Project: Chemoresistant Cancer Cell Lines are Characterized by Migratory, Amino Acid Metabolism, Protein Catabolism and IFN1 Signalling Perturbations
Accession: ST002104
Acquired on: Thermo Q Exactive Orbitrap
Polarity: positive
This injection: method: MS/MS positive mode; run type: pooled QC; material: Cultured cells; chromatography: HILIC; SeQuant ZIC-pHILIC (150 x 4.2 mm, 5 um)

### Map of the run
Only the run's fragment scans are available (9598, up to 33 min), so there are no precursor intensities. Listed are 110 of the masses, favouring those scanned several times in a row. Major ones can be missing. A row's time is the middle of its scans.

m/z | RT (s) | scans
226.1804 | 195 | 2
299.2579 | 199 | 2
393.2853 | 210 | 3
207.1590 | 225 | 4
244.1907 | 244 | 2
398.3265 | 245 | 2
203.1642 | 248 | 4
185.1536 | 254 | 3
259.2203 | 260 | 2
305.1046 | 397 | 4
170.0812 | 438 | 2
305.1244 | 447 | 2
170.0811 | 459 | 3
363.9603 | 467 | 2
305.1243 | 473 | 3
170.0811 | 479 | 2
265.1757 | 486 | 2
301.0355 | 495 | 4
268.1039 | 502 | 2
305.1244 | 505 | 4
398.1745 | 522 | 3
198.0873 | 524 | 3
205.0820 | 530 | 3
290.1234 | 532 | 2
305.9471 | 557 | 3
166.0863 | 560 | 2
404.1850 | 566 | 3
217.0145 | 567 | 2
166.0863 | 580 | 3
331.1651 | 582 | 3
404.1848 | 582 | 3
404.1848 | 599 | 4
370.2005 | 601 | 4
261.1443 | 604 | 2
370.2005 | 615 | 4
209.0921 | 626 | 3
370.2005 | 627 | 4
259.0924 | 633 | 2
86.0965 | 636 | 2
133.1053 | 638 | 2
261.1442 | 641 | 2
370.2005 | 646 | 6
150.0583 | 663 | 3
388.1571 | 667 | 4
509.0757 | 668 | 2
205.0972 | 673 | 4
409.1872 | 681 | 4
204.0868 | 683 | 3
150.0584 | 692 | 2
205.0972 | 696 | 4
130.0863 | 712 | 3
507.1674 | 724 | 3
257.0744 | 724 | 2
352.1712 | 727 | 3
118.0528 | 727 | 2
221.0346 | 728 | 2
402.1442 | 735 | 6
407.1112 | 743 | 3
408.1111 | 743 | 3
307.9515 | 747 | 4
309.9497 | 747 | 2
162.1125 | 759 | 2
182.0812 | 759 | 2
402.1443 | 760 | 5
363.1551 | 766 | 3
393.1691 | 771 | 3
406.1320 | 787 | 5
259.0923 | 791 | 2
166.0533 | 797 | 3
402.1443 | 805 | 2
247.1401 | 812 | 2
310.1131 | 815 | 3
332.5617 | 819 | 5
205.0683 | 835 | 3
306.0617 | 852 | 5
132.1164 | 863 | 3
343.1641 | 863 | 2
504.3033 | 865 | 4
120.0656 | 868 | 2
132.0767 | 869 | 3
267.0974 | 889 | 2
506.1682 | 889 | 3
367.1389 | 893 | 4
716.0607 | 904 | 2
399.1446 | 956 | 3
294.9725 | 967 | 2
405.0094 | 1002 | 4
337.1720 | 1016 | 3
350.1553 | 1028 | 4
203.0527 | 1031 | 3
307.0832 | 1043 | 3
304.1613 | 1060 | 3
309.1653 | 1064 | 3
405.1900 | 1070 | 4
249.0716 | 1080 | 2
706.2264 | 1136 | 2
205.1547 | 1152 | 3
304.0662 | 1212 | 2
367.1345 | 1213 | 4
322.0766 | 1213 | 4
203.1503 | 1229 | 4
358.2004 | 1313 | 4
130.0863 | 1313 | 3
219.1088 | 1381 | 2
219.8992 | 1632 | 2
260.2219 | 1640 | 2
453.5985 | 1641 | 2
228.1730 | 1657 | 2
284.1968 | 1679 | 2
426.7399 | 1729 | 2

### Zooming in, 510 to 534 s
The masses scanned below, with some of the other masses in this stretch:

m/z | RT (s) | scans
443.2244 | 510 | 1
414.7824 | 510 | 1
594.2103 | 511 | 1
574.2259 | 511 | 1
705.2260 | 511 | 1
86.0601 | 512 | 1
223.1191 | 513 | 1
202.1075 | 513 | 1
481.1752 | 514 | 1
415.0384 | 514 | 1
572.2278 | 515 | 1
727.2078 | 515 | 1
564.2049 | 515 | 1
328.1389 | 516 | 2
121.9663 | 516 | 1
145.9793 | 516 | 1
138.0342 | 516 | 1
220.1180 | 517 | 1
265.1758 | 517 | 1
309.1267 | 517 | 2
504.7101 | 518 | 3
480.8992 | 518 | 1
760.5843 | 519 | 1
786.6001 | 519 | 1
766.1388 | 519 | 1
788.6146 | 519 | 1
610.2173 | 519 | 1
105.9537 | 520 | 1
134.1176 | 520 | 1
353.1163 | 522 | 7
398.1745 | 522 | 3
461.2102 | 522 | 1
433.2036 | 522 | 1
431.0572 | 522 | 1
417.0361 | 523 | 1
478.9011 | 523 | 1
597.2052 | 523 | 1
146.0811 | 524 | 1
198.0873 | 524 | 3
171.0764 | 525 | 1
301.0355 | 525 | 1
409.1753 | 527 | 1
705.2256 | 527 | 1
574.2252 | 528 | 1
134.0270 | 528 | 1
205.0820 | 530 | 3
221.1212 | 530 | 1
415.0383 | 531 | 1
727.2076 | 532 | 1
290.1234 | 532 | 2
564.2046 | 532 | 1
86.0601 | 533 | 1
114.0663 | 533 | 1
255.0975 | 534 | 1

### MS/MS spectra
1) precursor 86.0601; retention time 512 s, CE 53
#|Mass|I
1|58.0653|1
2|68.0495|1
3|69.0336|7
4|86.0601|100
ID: [M+H]+ of C4H7NO; best candidate, uncertain: 2-Pyrrolidinone, OC1=NCCC1. Estimated probability 0.67.
Ranked candidates:
2-Pyrrolidinone, OC1=NCCC1 as [M+H]+, p=0.67
gamma-Aminobutyric acid, NCCCC(=O)O as [M+H-H2O]+, p=0.05
other, p=0.28
Peaks:
58.0653 C3H8N+ loss of CO
68.0495 C4H6N+ loss of H2O
69.0336 C4H5O+ loss of NH3
86.0601 C4H8NO+ (precursor)

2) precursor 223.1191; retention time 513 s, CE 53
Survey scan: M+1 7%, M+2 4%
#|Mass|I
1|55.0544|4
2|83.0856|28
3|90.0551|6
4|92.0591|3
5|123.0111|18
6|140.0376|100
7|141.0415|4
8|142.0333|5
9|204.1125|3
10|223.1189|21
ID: Small ions: 90.0551 C3H8NO2+, 83.0856 C6H11+.

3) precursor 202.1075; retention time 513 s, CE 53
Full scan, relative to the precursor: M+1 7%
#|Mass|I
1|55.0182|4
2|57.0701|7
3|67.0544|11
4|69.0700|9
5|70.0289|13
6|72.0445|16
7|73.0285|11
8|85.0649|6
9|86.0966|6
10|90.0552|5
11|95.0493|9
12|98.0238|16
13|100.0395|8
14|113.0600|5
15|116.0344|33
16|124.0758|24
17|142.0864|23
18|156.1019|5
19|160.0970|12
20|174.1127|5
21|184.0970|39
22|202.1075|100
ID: Level 2: pantothenic acid | C9H17NO5 | [M+H-H2O]+ | C(=O)(NCCC(=O)O)C(O)C(C)(C)CO. Belongs to Organooxygen compounds.
Peaks:
55.0182 C3H3O+ loss of C6H13NO3
57.0701 C4H9+ loss of C5H7NO4
67.0544 C5H7+ loss of C4H9NO4
69.0700 C5H9+ loss of C4H7NO4
70.0289 C3H4NO+ loss of C6H12O3
72.0445 C3H6NO+ loss of C6H10O3
73.0285 C3H5O2+ loss of C6H11NO2
85.0649 C5H9O+ loss of C4H7NO3
86.0966 C5H12N+ loss of C4H4O4
90.0552 C3H8NO2+ loss of C6H8O2
95.0493 C6H7O+ loss of C3H9NO3
98.0238 C4H4NO2+ loss of C5H12O2
100.0395 C4H6NO2+ loss of C5H10O2
113.0600 C6H9O2+ loss of C3H7NO2
116.0344 C4H6NO3+ loss of C5H10O
124.0758 C7H10NO+ loss of C2H6O3
142.0864 C7H12NO2+ loss of C2H4O2
156.1019 C8H14NO2+ loss of CH2O2
160.0970 C7H14NO3+ loss of C2H2O
174.1127 C8H16NO3+ loss of CO
184.0970 C9H14NO3+ loss of H2O
202.1075 C9H16NO4+ (precursor)

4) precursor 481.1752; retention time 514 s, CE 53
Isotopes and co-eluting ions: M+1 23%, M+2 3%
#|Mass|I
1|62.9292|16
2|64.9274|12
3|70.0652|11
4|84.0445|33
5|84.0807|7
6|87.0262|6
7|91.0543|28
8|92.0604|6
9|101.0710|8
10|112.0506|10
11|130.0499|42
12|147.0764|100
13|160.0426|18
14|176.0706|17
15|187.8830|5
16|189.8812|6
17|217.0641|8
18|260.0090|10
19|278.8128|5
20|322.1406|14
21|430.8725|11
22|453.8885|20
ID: Formula candidates: C21H29N4O7S+ 0.20. Small ions: 147.0764 C5H11N2O3+, 130.0499 C5H8NO3+, 112.0506 C4H6N3O+, 101.0710 C4H9N2O+, 91.0543 C7H7+, 84.0807 C5H10N+, 84.0445 C4H6NO+, 70.0652 C4H8N+. Often a marker: 91.0543 (benzyl or tropylium), 84.0445 (glutamate or glutamine fragment); isomers are possible.

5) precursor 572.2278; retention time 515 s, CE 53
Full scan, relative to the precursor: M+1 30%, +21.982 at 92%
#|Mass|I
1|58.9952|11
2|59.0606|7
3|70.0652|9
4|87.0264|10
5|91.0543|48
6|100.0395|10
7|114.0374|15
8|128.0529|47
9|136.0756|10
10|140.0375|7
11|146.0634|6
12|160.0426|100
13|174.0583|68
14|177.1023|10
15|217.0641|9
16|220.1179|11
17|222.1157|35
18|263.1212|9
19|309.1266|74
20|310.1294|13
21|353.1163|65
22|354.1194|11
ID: Formula candidates: C25H38N3O10S+ 0.20. Small ions: 136.0756 C8H10NO+, 100.0395 C4H6NO2+, 91.0543 C7H7+, 70.0652 C4H8N+, 59.0606 C2H7N2+. Often a marker: 91.0543 (benzyl or tropylium); isomers are possible.

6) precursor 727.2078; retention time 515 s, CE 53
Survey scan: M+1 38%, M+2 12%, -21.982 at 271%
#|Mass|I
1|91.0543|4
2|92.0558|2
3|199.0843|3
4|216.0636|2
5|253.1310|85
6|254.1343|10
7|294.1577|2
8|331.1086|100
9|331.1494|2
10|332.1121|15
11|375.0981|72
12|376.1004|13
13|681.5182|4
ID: [2M+Na]+ of C16H20N2O5S; best candidate, uncertain: Benzylpenicilloic acid, CC1(C)SC(C(NC(=O)Cc2ccccc2)C(=O)O)NC1C(=O)O. Estimated probability 0.63. Likely class: Carboxylic acids and derivatives. Another ion of the same compound would help confirm this.
Peaks:
253.1310 C14H18N2NaO+

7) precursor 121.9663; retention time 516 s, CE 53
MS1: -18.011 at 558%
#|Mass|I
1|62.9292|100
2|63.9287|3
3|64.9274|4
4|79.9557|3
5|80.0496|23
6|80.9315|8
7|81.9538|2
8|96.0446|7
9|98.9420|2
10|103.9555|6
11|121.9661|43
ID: Reads as inorganic or metal-containing ion. Estimated probability 0.80.

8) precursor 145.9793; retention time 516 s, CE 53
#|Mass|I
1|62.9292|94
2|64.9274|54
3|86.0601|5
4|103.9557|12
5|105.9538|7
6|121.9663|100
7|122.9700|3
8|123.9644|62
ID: Reads as inorganic or metal-containing ion. Estimated probability 0.80. The spectrum may be mixed.

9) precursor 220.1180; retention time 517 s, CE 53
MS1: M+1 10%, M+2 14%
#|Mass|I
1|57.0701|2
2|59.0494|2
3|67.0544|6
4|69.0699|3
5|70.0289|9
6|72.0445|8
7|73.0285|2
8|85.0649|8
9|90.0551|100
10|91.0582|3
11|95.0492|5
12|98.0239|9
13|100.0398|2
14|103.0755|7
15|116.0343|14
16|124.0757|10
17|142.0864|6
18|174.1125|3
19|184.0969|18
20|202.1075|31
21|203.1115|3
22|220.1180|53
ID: Level 2: pantothenic acid | C9H17NO5 | [M+H]+ | CC(C)(CO)C(O)C(=O)NCCC(=O)O. Compound class: Organic oxygen compounds > Organooxygen compounds.
Peaks:
57.0701 C4H9+ loss of C5H9NO5
59.0494 C3H7O+ loss of C6H11NO4
67.0544 C5H7+ loss of C4H11NO5
69.0699 C5H9+ loss of C4H9NO5
70.0289 C3H4NO+ loss of C6H14O4
72.0445 C3H6NO+ loss of C6H12O4
73.0285 C3H5O2+ loss of C6H13NO3
85.0649 C5H9O+ loss of C4H9NO4
90.0551 C3H8NO2+ loss of C6H10O3
95.0492 C6H7O+
98.0239 C4H4NO2+
100.0398 C4H6NO2+ loss of C5H12O3
103.0755 C5H11O2+ loss of C4H7NO3
116.0343 C4H6NO3+ loss of C5H12O2
124.0757 C7H10NO+
142.0864 C7H12NO2+ loss of C2H6O3
174.1125 C8H16NO3+ loss of CH2O2
184.0969 C9H14NO3+ loss of 2 H2O
202.1075 C9H16NO4+ loss of H2O
220.1180 C9H18NO5+ (precursor)

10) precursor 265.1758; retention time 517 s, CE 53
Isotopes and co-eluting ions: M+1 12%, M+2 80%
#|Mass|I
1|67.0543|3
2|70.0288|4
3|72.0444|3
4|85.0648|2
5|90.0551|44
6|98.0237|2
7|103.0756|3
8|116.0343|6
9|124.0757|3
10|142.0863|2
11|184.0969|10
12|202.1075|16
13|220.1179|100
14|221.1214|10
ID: The ion is C11H25N2O5+. Estimated probability 0.98. Likely class: Carboxylic acids and derivatives.
Peaks:
90.0551 C3H8NO2+ loss of C8H17NO3
116.0343 C4H6NO3+
184.0969 C9H14NO3+
202.1075 C9H16NO4+
220.1179 C9H18NO5+ loss of C2H7N

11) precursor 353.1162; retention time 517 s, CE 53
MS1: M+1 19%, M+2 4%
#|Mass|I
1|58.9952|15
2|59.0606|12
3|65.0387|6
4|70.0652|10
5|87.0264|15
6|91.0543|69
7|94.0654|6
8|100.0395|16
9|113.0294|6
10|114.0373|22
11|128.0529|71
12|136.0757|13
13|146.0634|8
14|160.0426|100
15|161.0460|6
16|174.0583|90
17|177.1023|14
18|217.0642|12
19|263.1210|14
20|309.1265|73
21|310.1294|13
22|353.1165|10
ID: [M+H]+ of C16H20N2O5S; best candidate, uncertain: Benzylpenicilloic acid, CC1(C)SC(C(NC(=O)Cc2ccccc2)C(=O)O)NC1C(=O)O. Estimated probability 0.69. Likely class: Carboxylic acids and derivatives.
Ranked candidates for C16H20N2O5S [M+H]+:
Benzylpenicilloic acid, CC1(C)SC(C(NC(=O)Cc2ccccc2)C(=O)O)NC1C(=O)O, p=0.69
CC1(C)C(C(=O)O)N2C(=O)C(NC(=O)Cc3ccccc3)C2[SH]1O, p=0.07
other, p=0.24
Peaks:
58.9952 C2H3S+
59.0606 C2H7N2+
65.0387 C5H5+
70.0652 C4H8N+
87.0264 C4H7S+
91.0543 C7H7+
94.0654 C6H8N+
100.0395 C4H6NO2+
114.0373 C5H8NS+
128.0529 C6H10NS+
136.0757 C8H10NO+
146.0634 C6H12NOS+
160.0426 C6H10NO2S+ loss of C10H11NO3
174.0583 C7H12NO2S+ loss of C9H9NO3
177.1023 C10H13N2O+ loss of C6H8O4S
217.0642 C8H13N2O3S+ loss of C8H8O2
263.1210 C14H19N2OS+ loss of C2H2O4
309.1265 C15H21N2O3S+ loss of CO2
353.1165 C16H21N2O5S+ (precursor)

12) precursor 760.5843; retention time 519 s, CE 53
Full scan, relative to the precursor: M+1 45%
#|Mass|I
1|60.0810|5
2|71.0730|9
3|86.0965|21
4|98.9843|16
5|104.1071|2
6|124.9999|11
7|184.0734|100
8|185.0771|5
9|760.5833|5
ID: Fragments are those of a phosphatidylcholine. Mass fits PC 34:1, C42H82NO8P, as [M+H]+.
Peaks:
60.0810 C3H10N+
86.0965 C5H12N+
98.9843 H4O4P+
124.9999 C2H6O4P+
184.0734 C5H15NO4P+
760.5833 C42H83NO8P+ (precursor)

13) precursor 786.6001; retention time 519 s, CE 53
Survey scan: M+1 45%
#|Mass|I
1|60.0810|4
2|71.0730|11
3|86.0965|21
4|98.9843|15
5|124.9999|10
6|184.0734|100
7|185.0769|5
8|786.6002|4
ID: PC 36:2, C44H84NO8P, [M+H]+; phosphatidylcholine by its class-specific fragments.
Peaks:
60.0810 C3H10N+
86.0965 C5H12N+
98.9843 H4O4P+
124.9999 C2H6O4P+
184.0734 C5H15NO4P+
786.6002 C44H85NO8P+ (precursor)

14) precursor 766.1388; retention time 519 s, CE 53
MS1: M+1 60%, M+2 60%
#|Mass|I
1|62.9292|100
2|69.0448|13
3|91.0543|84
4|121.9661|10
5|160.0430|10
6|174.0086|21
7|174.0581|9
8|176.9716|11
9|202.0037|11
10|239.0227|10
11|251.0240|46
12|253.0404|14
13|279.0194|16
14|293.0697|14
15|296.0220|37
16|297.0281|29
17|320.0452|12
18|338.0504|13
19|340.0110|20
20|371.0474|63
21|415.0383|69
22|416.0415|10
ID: Small ions: 91.0543 C7H7+, 69.0448 C3H5N2+. Often a marker: 91.0543 (benzyl or tropylium); isomers are possible.

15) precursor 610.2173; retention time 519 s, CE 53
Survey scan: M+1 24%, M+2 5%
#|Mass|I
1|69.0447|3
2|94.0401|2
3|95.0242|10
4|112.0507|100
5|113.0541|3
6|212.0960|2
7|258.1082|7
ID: Small ions: 112.0507 C4H6N3O+, 95.0242 C4H3N2O+.

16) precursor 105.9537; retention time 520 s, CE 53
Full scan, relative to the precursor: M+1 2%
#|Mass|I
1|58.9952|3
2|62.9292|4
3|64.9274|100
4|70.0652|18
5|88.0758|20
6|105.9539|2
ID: Unknown.

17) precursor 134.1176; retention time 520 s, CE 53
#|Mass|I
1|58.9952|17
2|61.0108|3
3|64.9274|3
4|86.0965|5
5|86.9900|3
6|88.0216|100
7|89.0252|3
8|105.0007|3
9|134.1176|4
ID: Ion formula probably C6H16NO2+. Much of the strong signal is not assigned to this ion. The spectrum may be mixed.

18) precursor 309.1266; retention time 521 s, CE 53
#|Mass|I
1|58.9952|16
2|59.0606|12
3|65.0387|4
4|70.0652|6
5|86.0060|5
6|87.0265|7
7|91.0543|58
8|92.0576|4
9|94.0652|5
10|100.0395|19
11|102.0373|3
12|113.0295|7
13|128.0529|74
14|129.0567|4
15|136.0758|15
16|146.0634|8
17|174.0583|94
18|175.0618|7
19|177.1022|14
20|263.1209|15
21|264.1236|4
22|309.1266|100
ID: The ion is C15H21N2O3S+. Estimated probability 1.00. Likely class: Carboxylic acids and derivatives.
Peaks:
58.9952 C2H3S+
59.0606 C2H7N2+
65.0387 C5H5+
70.0652 C4H8N+
86.0060 C3H4NS+
87.0265 C4H7S+
91.0543 C7H7+
94.0652 C6H8N+
100.0395 C4H6NO2+
128.0529 C6H10NS+ loss of C9H11NO3
136.0758 C8H10NO+ loss of C7H11NO2S
146.0634 C6H12NOS+ loss of C9H9NO2
174.0583 C7H12NO2S+ loss of C8H9NO
177.1022 C10H13N2O+ loss of C5H8O2S
263.1209 C14H19N2OS+ loss of CH2O2
309.1266 C15H21N2O3S+ (precursor)

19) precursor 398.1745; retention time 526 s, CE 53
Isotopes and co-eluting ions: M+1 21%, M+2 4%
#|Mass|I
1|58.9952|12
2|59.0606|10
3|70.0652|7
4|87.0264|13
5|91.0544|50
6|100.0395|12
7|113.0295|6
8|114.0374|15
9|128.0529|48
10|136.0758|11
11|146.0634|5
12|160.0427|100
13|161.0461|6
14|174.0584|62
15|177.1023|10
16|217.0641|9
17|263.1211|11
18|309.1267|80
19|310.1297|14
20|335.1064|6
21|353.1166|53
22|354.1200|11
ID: [M+NH4]+ of C18H24N2O5S; best candidate, uncertain: CCOC(=O)C(NC(=O)Cc1ccccc1)C1NC(C(=O)O)C(C)(C)S1. Estimated probability 0.51.
Ranked candidates for C18H24N2O5S [M+NH4]+:
CCOC(=O)C(NC(=O)Cc1ccccc1)C1NC(C(=O)O)C(C)(C)S1, p=0.51
other, p=0.49
Peaks:
58.9952 C2H3S+
59.0606 C2H7N2+
70.0652 C4H8N+
87.0264 C4H7S+
91.0544 C7H7+
100.0395 C4H6NO2+
114.0374 C5H8NS+
128.0529 C6H10NS+
136.0758 C8H10NO+
146.0634 C6H12NOS+
160.0427 C6H10NO2S+
174.0584 C7H12NO2S+
177.1023 C10H13N2O+
263.1211 C14H19N2OS+ loss of C4H9NO4
309.1267 C15H21N2O3S+ loss of C3H7NO2
335.1064 C16H19N2O4S+
353.1166 C16H21N2O5S+ loss of C2H7N

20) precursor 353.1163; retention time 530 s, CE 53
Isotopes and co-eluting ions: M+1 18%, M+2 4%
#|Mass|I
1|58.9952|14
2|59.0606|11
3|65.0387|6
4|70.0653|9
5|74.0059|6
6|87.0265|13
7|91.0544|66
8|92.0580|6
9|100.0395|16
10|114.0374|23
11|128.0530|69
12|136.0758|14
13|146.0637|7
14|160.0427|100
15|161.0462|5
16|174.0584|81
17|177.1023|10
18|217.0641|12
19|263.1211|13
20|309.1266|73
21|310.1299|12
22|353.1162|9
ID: [M+H]+ of C16H20N2O5S; best candidate, uncertain: Benzylpenicilloic acid, CC1(C)SC(C(NC(=O)Cc2ccccc2)C(=O)O)NC1C(=O)O. Estimated probability 0.69. Likely class: Carboxylic acids and derivatives.
Ranked candidates for C16H20N2O5S [M+H]+:
Benzylpenicilloic acid, CC1(C)SC(C(NC(=O)Cc2ccccc2)C(=O)O)NC1C(=O)O, p=0.69
CC1(C)C(C(=O)O)N2C(=O)C(NC(=O)Cc3ccccc3)C2[SH]1O, p=0.07
other, p=0.24
Peaks:
58.9952 C2H3S+
59.0606 C2H7N2+
65.0387 C5H5+
70.0653 C4H8N+
74.0059 C2H4NS+
87.0265 C4H7S+
91.0544 C7H7+
100.0395 C4H6NO2+
114.0374 C5H8NS+
128.0530 C6H10NS+
136.0758 C8H10NO+
146.0637 C6H12NOS+
160.0427 C6H10NO2S+ loss of C10H11NO3
174.0584 C7H12NO2S+ loss of C9H9NO3
177.1023 C10H13N2O+ loss of C6H8O4S
217.0641 C8H13N2O3S+ loss of C8H8O2
263.1211 C14H19N2OS+ loss of C2H2O4
309.1266 C15H21N2O3S+ loss of CO2
353.1162 C16H21N2O5S+ (precursor)

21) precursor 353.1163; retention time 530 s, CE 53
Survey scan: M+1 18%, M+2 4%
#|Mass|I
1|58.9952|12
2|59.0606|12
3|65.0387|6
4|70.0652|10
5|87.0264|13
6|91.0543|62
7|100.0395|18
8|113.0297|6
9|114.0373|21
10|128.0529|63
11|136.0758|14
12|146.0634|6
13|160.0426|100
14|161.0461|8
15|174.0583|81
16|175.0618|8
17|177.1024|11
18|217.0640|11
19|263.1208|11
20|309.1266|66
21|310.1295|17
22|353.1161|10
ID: [M+H]+ of C16H20N2O5S; best candidate, uncertain: Benzylpenicilloic acid, CC1(C)SC(C(NC(=O)Cc2ccccc2)C(=O)O)NC1C(=O)O. Estimated probability 0.69. Likely class: Carboxylic acids and derivatives.
Ranked candidates for C16H20N2O5S [M+H]+:
Benzylpenicilloic acid, CC1(C)SC(C(NC(=O)Cc2ccccc2)C(=O)O)NC1C(=O)O, p=0.69
CC1(C)C(C(=O)O)N2C(=O)C(NC(=O)Cc3ccccc3)C2[SH]1O, p=0.07
other, p=0.24
Peaks:
58.9952 C2H3S+
59.0606 C2H7N2+
65.0387 C5H5+
70.0652 C4H8N+
87.0264 C4H7S+
91.0543 C7H7+
100.0395 C4H6NO2+
114.0373 C5H8NS+
128.0529 C6H10NS+
136.0758 C8H10NO+
146.0634 C6H12NOS+
160.0426 C6H10NO2S+ loss of C10H11NO3
174.0583 C7H12NO2S+ loss of C9H9NO3
177.1024 C10H13N2O+ loss of C6H8O4S
217.0640 C8H13N2O3S+ loss of C8H8O2
263.1208 C14H19N2OS+ loss of C2H2O4
309.1266 C15H21N2O3S+ loss of CO2
353.1161 C16H21N2O5S+ (precursor)

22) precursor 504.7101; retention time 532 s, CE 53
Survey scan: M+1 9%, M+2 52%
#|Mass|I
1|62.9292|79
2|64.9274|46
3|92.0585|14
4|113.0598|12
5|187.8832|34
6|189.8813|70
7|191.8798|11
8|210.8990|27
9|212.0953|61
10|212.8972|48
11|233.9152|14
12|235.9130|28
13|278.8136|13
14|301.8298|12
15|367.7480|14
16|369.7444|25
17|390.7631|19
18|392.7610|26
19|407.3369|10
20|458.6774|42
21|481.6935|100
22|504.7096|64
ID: Reads as inorganic or metal-containing ion. Estimated probability 0.80.

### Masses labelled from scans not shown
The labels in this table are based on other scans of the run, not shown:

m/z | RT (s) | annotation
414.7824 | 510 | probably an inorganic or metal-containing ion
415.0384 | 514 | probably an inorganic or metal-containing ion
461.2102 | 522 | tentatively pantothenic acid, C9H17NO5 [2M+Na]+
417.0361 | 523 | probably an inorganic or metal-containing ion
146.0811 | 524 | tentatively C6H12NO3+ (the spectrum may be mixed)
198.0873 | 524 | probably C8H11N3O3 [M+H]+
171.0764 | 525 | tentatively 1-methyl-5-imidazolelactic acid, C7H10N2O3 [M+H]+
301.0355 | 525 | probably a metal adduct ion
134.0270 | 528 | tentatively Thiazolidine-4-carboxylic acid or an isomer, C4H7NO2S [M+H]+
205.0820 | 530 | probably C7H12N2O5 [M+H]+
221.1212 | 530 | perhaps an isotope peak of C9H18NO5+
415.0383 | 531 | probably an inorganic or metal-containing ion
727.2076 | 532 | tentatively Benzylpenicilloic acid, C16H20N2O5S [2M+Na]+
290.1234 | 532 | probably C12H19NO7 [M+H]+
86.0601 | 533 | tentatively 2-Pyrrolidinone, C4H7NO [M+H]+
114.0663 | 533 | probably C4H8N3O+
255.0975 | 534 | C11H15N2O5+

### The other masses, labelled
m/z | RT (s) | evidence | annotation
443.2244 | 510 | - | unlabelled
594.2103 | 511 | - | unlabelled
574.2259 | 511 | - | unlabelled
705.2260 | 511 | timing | probably [2M+H]+ of the molecule that gives 727.2078 (tentatively Benzylpenicilloic acid)
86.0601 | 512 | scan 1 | tentatively 2-Pyrrolidinone, C4H7NO [M+H]+
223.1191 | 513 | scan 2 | unlabelled
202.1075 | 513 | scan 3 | putatively pantothenic acid, C9H17NO5 [M+H-H2O]+
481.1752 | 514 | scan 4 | unlabelled
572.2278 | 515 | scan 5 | unlabelled
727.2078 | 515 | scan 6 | tentatively Benzylpenicilloic acid, C16H20N2O5S [2M+Na]+
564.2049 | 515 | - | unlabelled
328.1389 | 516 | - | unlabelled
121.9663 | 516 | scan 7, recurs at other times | probably an inorganic or metal-containing ion (perhaps background, or a peak's tail)
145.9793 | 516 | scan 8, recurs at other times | probably an inorganic or metal-containing ion (perhaps background, or a peak's tail)
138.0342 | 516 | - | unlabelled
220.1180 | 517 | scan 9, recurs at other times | putatively pantothenic acid, C9H17NO5 [M+H]+ (perhaps background, or a peak's tail)
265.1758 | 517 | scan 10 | C11H25N2O5+
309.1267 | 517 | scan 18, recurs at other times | C15H21N2O3S+ (perhaps background, or a peak's tail)
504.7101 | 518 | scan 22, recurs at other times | probably an inorganic or metal-containing ion (perhaps background, or a peak's tail)
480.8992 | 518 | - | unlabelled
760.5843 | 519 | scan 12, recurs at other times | PC 34:1, C42H82NO8P [M+H]+ (perhaps background, or a peak's tail)
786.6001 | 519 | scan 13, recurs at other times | PC 36:2, C44H84NO8P [M+H]+ (perhaps background, or a peak's tail)
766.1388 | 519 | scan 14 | unlabelled
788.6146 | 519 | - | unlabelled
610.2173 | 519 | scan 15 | unlabelled
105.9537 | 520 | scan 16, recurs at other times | unlabelled (perhaps background, or a peak's tail)
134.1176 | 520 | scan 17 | tentatively C6H16NO2+ (the spectrum may be mixed)
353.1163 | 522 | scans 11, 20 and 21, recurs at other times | tentatively Benzylpenicilloic acid, C16H20N2O5S [M+H]+ (perhaps background, or a peak's tail)
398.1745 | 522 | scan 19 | tentatively CCOC(=O)C(NC(=O)Cc1ccccc1)C1NC(C(=O)O)C(C)(C)S1, C18H24N2O5S [M+NH4]+
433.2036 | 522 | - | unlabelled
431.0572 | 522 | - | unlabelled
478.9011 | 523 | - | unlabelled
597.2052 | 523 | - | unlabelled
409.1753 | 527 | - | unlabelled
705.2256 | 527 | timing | probably [2M+H]+ of the molecule that gives 727.2076 (tentatively Benzylpenicilloic acid)
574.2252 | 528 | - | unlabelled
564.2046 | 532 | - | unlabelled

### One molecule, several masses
- At 515 s, 2 masses probably come from one molecule, tentatively Benzylpenicilloic acid (C16H20N2O5S): 727.2078 [2M+Na]+ and 705.2260 [2M+H]+.
- At 532 s, 2 masses probably come from one molecule, tentatively Benzylpenicilloic acid (C16H20N2O5S): 727.2076 [2M+Na]+ and 705.2256 [2M+H]+.